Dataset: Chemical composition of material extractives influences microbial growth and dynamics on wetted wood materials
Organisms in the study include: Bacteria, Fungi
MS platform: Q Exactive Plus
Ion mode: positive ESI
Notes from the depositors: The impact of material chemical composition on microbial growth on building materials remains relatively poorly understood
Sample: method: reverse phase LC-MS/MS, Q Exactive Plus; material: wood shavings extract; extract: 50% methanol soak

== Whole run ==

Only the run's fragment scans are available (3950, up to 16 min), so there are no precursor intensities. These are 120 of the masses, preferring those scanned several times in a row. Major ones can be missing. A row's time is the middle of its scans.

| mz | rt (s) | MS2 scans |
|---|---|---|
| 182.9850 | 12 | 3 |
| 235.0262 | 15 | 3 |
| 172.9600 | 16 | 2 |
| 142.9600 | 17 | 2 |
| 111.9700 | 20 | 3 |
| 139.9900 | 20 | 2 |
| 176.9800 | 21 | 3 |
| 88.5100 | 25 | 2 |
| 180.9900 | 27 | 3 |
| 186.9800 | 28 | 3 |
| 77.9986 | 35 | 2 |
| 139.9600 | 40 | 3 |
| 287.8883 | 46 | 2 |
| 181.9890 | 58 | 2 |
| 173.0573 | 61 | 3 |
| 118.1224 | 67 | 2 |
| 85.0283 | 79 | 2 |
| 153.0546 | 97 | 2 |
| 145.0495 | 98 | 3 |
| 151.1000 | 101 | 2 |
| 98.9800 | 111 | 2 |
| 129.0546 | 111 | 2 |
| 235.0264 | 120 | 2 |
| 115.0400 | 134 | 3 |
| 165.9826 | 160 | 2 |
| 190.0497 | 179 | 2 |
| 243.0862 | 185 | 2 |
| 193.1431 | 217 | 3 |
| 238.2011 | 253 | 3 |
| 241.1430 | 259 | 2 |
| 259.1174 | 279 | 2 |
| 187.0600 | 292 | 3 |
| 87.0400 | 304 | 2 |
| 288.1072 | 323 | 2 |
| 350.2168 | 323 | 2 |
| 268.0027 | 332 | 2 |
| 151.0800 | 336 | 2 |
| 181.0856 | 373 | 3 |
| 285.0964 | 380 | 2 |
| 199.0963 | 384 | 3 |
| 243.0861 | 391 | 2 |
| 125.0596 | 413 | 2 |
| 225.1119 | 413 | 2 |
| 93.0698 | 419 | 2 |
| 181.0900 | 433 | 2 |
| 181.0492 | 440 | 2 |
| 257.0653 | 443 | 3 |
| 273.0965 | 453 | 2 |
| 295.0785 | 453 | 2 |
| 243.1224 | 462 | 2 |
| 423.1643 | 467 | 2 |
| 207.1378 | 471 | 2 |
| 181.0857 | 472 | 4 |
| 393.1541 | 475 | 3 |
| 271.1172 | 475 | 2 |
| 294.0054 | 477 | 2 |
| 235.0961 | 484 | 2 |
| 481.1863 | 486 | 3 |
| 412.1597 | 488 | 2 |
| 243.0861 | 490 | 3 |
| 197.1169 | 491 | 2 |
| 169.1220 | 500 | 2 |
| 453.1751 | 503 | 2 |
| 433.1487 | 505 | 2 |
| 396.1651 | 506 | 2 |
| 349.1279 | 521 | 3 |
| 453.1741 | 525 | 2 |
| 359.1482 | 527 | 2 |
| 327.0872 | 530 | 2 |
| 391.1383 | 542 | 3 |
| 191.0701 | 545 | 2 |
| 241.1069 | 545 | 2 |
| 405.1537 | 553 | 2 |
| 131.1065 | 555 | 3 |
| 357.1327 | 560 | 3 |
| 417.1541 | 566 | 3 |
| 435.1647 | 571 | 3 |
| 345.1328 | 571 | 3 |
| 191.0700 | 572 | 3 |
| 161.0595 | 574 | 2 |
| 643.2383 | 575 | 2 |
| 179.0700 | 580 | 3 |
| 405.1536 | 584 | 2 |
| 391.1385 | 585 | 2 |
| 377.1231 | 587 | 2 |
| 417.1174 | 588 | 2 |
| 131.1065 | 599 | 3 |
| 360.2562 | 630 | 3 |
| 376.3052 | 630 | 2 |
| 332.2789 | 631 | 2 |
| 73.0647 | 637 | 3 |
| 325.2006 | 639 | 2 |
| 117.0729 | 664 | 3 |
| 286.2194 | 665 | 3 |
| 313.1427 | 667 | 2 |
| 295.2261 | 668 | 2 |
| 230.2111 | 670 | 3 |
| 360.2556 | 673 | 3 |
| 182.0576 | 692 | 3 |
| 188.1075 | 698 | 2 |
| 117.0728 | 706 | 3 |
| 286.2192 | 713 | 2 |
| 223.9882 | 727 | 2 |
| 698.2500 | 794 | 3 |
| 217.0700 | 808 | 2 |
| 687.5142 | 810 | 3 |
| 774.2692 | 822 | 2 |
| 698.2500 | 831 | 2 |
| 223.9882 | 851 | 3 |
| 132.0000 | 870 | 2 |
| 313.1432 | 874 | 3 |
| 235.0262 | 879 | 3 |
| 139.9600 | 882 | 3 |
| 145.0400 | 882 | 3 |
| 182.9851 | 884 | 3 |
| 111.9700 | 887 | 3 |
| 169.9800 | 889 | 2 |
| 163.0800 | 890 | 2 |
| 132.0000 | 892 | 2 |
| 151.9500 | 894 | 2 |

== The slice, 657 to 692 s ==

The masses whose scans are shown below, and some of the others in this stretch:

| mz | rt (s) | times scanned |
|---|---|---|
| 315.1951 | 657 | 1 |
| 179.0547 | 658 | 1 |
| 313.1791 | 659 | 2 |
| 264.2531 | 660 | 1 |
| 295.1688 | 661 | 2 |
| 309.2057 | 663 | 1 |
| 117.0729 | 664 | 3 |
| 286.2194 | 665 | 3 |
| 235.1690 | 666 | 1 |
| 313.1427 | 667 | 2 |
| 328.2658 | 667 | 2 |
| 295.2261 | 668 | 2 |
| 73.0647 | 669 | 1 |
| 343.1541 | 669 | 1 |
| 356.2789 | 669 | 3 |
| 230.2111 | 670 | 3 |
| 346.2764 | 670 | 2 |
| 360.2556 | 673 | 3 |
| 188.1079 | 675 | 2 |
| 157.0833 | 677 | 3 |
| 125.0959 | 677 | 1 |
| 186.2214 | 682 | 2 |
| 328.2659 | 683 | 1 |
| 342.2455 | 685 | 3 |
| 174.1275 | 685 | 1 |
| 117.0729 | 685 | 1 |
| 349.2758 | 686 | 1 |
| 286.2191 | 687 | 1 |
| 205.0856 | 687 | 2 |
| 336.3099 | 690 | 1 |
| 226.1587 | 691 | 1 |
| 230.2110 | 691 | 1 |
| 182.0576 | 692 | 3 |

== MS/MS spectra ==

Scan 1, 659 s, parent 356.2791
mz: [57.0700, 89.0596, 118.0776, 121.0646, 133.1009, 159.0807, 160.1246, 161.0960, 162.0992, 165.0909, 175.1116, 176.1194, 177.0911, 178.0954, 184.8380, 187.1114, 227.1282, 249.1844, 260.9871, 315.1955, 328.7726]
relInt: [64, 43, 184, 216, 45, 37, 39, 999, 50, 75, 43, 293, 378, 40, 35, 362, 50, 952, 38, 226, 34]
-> [M+NH4]+ of C20H34O4; best candidate, uncertain: 1,4-bis(2-tert-butylperoxypropan-2-yl)benzene, CC(C)(C)OOC(C)(C)c1ccc(C(C)(C)OOC(C)(C)C)cc1. Estimated probability 0.54.
Structure candidates for C20H34O4 [M+NH4]+, most likely first:
- 1,4-bis(2-tert-butylperoxypropan-2-yl)benzene, CC(C)(C)OOC(C)(C)c1ccc(C(C)(C)OOC(C)(C)C)cc1 (0.54)
- not listed (0.46)
Fragment ions:
- 57.0700 C4H9+
- 121.0646 C8H9O+
- 133.1009 C10H13+
- 161.0960 C11H13O+
- 165.0909 C10H13O2+
- 175.1116 C12H15O+
- 177.0911 C11H13O2+
- 187.1114 C13H15O+
- 227.1282 C12H19O4+

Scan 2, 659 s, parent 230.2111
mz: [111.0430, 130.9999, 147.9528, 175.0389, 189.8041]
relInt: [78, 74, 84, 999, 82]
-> Best ion formula, uncertain: C13H28NO2+.

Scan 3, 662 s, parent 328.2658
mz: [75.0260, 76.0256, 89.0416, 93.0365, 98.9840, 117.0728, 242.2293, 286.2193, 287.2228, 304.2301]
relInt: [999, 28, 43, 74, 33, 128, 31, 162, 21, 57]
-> Neutral losses: C3H6 to 286.2193. Candidate ion formulas, none certain: C19H38NOS+ 0.13. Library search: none.

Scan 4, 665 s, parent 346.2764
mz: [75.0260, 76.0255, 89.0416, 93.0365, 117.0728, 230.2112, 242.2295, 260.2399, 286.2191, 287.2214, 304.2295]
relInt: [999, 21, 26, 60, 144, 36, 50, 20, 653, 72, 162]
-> Neutral losses: C3H6 to 304.2295. Candidate ion formulas, none certain: C19H40NO2S+ 0.26. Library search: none.

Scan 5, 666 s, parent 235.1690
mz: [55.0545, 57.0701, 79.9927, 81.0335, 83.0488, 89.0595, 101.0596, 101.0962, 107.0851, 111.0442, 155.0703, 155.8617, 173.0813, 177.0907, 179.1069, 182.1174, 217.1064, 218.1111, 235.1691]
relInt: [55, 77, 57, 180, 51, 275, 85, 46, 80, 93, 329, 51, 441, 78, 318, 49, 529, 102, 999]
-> Ion formula C15H23O2+; adduct and structure open. This scan alone may not settle the call.

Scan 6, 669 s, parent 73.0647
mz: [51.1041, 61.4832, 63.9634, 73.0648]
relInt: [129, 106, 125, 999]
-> Ion formula C4H9O+; adduct and structure open. May be an in-source fragment.

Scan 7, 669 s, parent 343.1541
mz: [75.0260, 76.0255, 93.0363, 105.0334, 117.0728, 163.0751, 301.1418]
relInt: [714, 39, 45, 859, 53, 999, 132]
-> [M+H]+ of C20H22O5; best candidate, uncertain: Di(propylene glycol) dibenzoate, CC(COCC(C)OC(=O)c1ccccc1)OC(=O)c1ccccc1. Estimated probability 0.57. Likely class: Benzene and substituted derivatives.
Structure candidates for C20H22O5 [M+H]+, most likely first:
- Di(propylene glycol) dibenzoate, CC(COCC(C)OC(=O)c1ccccc1)OC(=O)c1ccccc1 (0.57)
- 2-(2-benzoyloxypropoxy)propyl benzoate, CC(COC(=O)c1ccccc1)OCC(C)OC(=O)c1ccccc1 (0.11)
- 3-(3-benzoyloxypropoxy)propyl benzoate, O=C(OCCCOCCCOC(=O)c1ccccc1)c1ccccc1 (0.10)
- 2-(1-benzoyloxypropan-2-yloxy)propyl benzoate, CC(COC(=O)c1ccccc1)OC(C)COC(=O)c1ccccc1 (0.09)
- not listed (0.13)
Fragment ions:
- 105.0334 C7H5O+
- 163.0751 C10H11O2+
- 301.1418 C18H21O4+ (loss of C2H2O)

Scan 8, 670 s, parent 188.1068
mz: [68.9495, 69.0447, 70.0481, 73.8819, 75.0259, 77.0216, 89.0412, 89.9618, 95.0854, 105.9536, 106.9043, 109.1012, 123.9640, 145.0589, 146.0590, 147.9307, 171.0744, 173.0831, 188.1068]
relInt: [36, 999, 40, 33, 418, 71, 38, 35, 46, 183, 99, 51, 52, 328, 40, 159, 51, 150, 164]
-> Best ion formula, uncertain: C12H14NO+. Another ion of the same compound would help confirm this. Some main peaks are unassigned, so the spectrum may be mixed.

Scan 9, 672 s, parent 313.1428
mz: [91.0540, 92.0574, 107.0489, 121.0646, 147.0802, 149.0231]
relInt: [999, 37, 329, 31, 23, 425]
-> Ion C19H21O4+, likely [M+H]+ of C19H20O4; structure open. Estimated probability 0.99.
Fragment ions:
- 91.0540 C7H7+
- 107.0489 C7H7O+
- 149.0231 C8H5O3+

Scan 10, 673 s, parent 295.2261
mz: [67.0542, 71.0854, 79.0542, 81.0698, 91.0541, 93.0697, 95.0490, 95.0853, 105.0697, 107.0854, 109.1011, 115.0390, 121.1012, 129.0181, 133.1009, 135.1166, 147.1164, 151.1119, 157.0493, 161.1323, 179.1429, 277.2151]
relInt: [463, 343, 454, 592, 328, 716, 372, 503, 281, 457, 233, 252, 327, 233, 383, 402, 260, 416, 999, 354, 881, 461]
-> Ion C18H31O3+, likely [M+H]+ of C18H30O3; structure open. Estimated probability 0.84. Likely class: Fatty Acyls.
Fragment ions:
- 67.0542 C5H7+
- 71.0854 C5H11+
- 79.0542 C6H7+
- 81.0698 C6H9+
- 91.0541 C7H7+
- 93.0697 C7H9+
- 95.0490 C6H7O+
- 95.0853 C7H11+
- 105.0697 C8H9+
- 107.0854 C8H11+
- 109.1011 C8H13+
- 115.0390 C5H7O3+
- 121.1012 C9H13+
- 133.1009 C10H13+
- 135.1166 C10H15+
- 147.1164 C11H15+
- 151.1119 C10H15O+
- 161.1323 C12H17+
- 179.1429 C12H19O+
- 277.2151 C18H29O2+ (loss of H2O)

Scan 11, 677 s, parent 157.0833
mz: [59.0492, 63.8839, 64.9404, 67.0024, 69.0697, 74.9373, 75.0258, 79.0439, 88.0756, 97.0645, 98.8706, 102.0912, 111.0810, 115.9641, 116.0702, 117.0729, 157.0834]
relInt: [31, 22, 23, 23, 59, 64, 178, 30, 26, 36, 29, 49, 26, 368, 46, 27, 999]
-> Low-mass fragments fit 116.0702 C5H10NO2+, 88.0756 C4H10NO+, 59.0492 C3H7O+. No confident formula. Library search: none.

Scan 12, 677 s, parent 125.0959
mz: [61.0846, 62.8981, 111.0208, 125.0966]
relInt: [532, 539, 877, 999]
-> Best ion formula, uncertain: C8H13O+.

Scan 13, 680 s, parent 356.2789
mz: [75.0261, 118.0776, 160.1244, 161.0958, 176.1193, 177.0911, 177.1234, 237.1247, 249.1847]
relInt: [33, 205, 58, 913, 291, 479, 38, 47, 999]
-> Best ion formula, uncertain: C20H38NO4+. Estimated probability 0.78.
Fragment ions:
- 161.0958 C11H13O+
- 177.0911 C11H13O2+

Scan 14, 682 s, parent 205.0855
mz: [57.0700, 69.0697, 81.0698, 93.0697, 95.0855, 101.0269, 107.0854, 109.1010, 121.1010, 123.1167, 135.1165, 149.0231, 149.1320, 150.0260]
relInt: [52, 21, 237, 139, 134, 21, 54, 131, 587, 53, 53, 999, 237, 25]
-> [M+H-H2O]+ of C12H14O4; best candidate, uncertain: Monobutyl phthalate, CCCCOC(=O)c1ccccc1C(=O)O. Estimated probability 0.56. Likely class: Benzene and substituted derivatives.
Structure candidates for C12H14O4 [M+H-H2O]+, most likely first:
- Monobutyl phthalate, CCCCOC(=O)c1ccccc1C(=O)O (0.56)
- not listed (0.44)
Fragment ions:
- 57.0700 C4H9+
- 81.0698 C6H9+
- 93.0697 C7H9+
- 107.0854 C8H11+ (loss of C4H2O3)
- 121.1010 C9H13+ (loss of C3O3)
- 149.0231 C8H5O3+ (loss of C4H8)

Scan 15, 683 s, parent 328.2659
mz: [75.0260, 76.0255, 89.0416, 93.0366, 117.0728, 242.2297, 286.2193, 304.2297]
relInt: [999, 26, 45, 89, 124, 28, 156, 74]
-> Neutral losses: C3H6 to 286.2193. Candidate ion formulas, none certain: C19H38NOS+ 0.26. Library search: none.

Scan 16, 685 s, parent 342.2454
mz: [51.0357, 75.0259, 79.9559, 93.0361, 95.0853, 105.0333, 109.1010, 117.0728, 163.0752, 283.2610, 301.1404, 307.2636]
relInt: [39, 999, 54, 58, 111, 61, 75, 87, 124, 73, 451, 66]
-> Best ion formula, uncertain: C19H36NO2S+. This scan alone may not settle the call. Estimated probability 0.80.
Fragment ions:
- 75.0259 C3H7S+
- 93.0361 C3H9OS+
- 95.0853 C7H11+
- 105.0333 C7H5O+
- 109.1010 C8H13+
- 117.0728 C6H13S+
- 163.0752 C10H11O2+
- 283.2610 C18H35O2+ (loss of CHNS)

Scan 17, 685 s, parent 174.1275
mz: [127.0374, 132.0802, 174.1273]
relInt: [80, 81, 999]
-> Ion C12H16N+, likely [M+H]+ of C12H15N; structure open. This scan alone may not settle the call. Estimated probability 0.88.
Fragment ions:
- 132.0802 C9H10N+ (loss of C3H6)
- 174.1273 precursor

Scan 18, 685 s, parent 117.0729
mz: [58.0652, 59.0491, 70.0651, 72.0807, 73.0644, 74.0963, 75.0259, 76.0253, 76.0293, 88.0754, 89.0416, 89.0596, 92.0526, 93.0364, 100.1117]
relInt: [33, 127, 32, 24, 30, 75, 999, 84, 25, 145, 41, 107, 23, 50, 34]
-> Neutral losses: C3H6 to 75.0259. No confident formula. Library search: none.

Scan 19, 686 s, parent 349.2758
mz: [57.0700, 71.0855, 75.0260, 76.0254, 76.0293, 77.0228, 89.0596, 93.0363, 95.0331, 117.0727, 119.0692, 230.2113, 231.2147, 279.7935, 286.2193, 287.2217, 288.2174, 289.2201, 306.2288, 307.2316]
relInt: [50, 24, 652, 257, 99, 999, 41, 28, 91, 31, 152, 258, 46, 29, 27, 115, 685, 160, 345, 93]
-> Low-mass fragments fit 119.0692 C5H11O3+, 77.0228 C2H5O3+, 57.0700 C4H9+. No confident formula. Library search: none.

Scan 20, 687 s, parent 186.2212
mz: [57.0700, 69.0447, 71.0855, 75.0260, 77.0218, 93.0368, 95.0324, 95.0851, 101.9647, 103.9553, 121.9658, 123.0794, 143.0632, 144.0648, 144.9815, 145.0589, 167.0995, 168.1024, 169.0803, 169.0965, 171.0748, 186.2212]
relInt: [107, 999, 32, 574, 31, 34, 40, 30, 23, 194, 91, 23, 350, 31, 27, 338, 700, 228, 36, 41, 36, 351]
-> Best ion formula, uncertain: C12H28N+. May be an in-source fragment. Some main peaks are unassigned, so the spectrum may be mixed.

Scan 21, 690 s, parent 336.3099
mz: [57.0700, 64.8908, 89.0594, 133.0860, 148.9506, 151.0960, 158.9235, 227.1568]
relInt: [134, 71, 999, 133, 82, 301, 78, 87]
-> [M+NH4]+ of C18H38O4; probably Triethylene Glycol Monododecyl Ether, CCCCCCCCCCCCOCCOCCOCCO or a near isomer. Estimated probability 0.74. Likely class: Organooxygen compounds.
Fragment ions:
- 57.0700 C4H9+
- 151.0960 C6H15O4+

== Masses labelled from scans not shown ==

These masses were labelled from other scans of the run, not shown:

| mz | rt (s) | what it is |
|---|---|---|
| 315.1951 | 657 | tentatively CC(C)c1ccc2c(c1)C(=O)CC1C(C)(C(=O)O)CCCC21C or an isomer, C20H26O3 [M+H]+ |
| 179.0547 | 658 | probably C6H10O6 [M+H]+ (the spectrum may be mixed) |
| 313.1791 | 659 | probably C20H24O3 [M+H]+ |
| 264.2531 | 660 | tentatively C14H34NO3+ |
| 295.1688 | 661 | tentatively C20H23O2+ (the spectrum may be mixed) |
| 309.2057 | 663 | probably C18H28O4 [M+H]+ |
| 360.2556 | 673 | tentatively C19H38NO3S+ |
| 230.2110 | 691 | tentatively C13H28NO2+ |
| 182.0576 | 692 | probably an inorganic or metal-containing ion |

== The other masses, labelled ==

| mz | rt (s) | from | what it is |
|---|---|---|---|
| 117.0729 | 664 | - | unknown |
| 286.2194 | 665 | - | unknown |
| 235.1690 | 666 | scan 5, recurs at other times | probably C15H23O2+ (perhaps background, or a peak's tail) |
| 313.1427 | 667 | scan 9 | probably C19H20O4 [M+H]+ |
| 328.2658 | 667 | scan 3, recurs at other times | unknown (perhaps background, or a peak's tail) |
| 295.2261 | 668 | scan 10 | probably C18H30O3 [M+H]+ |
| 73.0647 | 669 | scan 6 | probably C4H9O+ |
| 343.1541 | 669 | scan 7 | tentatively Di(propylene glycol) dibenzoate, C20H22O5 [M+H]+, usually a lab contaminant |
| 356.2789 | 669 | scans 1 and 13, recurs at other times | tentatively 1,4-bis(2-tert-butylperoxypropan-2-yl)benzene, C20H34O4 [M+NH4]+, usually a lab contaminant (perhaps background, or a peak's tail) |
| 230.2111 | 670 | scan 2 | tentatively C13H28NO2+ |
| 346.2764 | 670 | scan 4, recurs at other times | unknown (perhaps background, or a peak's tail) |
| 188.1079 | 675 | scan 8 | tentatively C12H14NO+ (the spectrum may be mixed) |
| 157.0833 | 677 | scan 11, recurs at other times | unknown (perhaps background, or a peak's tail) |
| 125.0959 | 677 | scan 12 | tentatively C8H13O+ |
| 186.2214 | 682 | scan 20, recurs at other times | tentatively C12H28N+ (the spectrum may be mixed) (perhaps background, or a peak's tail) |
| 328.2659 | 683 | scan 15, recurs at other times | unknown (perhaps background, or a peak's tail) |
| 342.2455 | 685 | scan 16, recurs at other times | tentatively C19H36NO2S+ (perhaps background, or a peak's tail) |
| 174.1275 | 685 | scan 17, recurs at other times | probably C12H15N [M+H]+ (perhaps background, or a peak's tail) |
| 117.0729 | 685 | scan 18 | unknown |
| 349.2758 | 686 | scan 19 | unknown |
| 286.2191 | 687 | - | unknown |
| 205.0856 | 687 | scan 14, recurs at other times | tentatively Monobutyl phthalate, C12H14O4 [M+H-H2O]+, usually a lab contaminant (perhaps background, or a peak's tail) |
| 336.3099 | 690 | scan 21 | likely Triethylene Glycol Monododecyl Ether or an isomer, C18H38O4 [M+NH4]+, usually a lab contaminant |
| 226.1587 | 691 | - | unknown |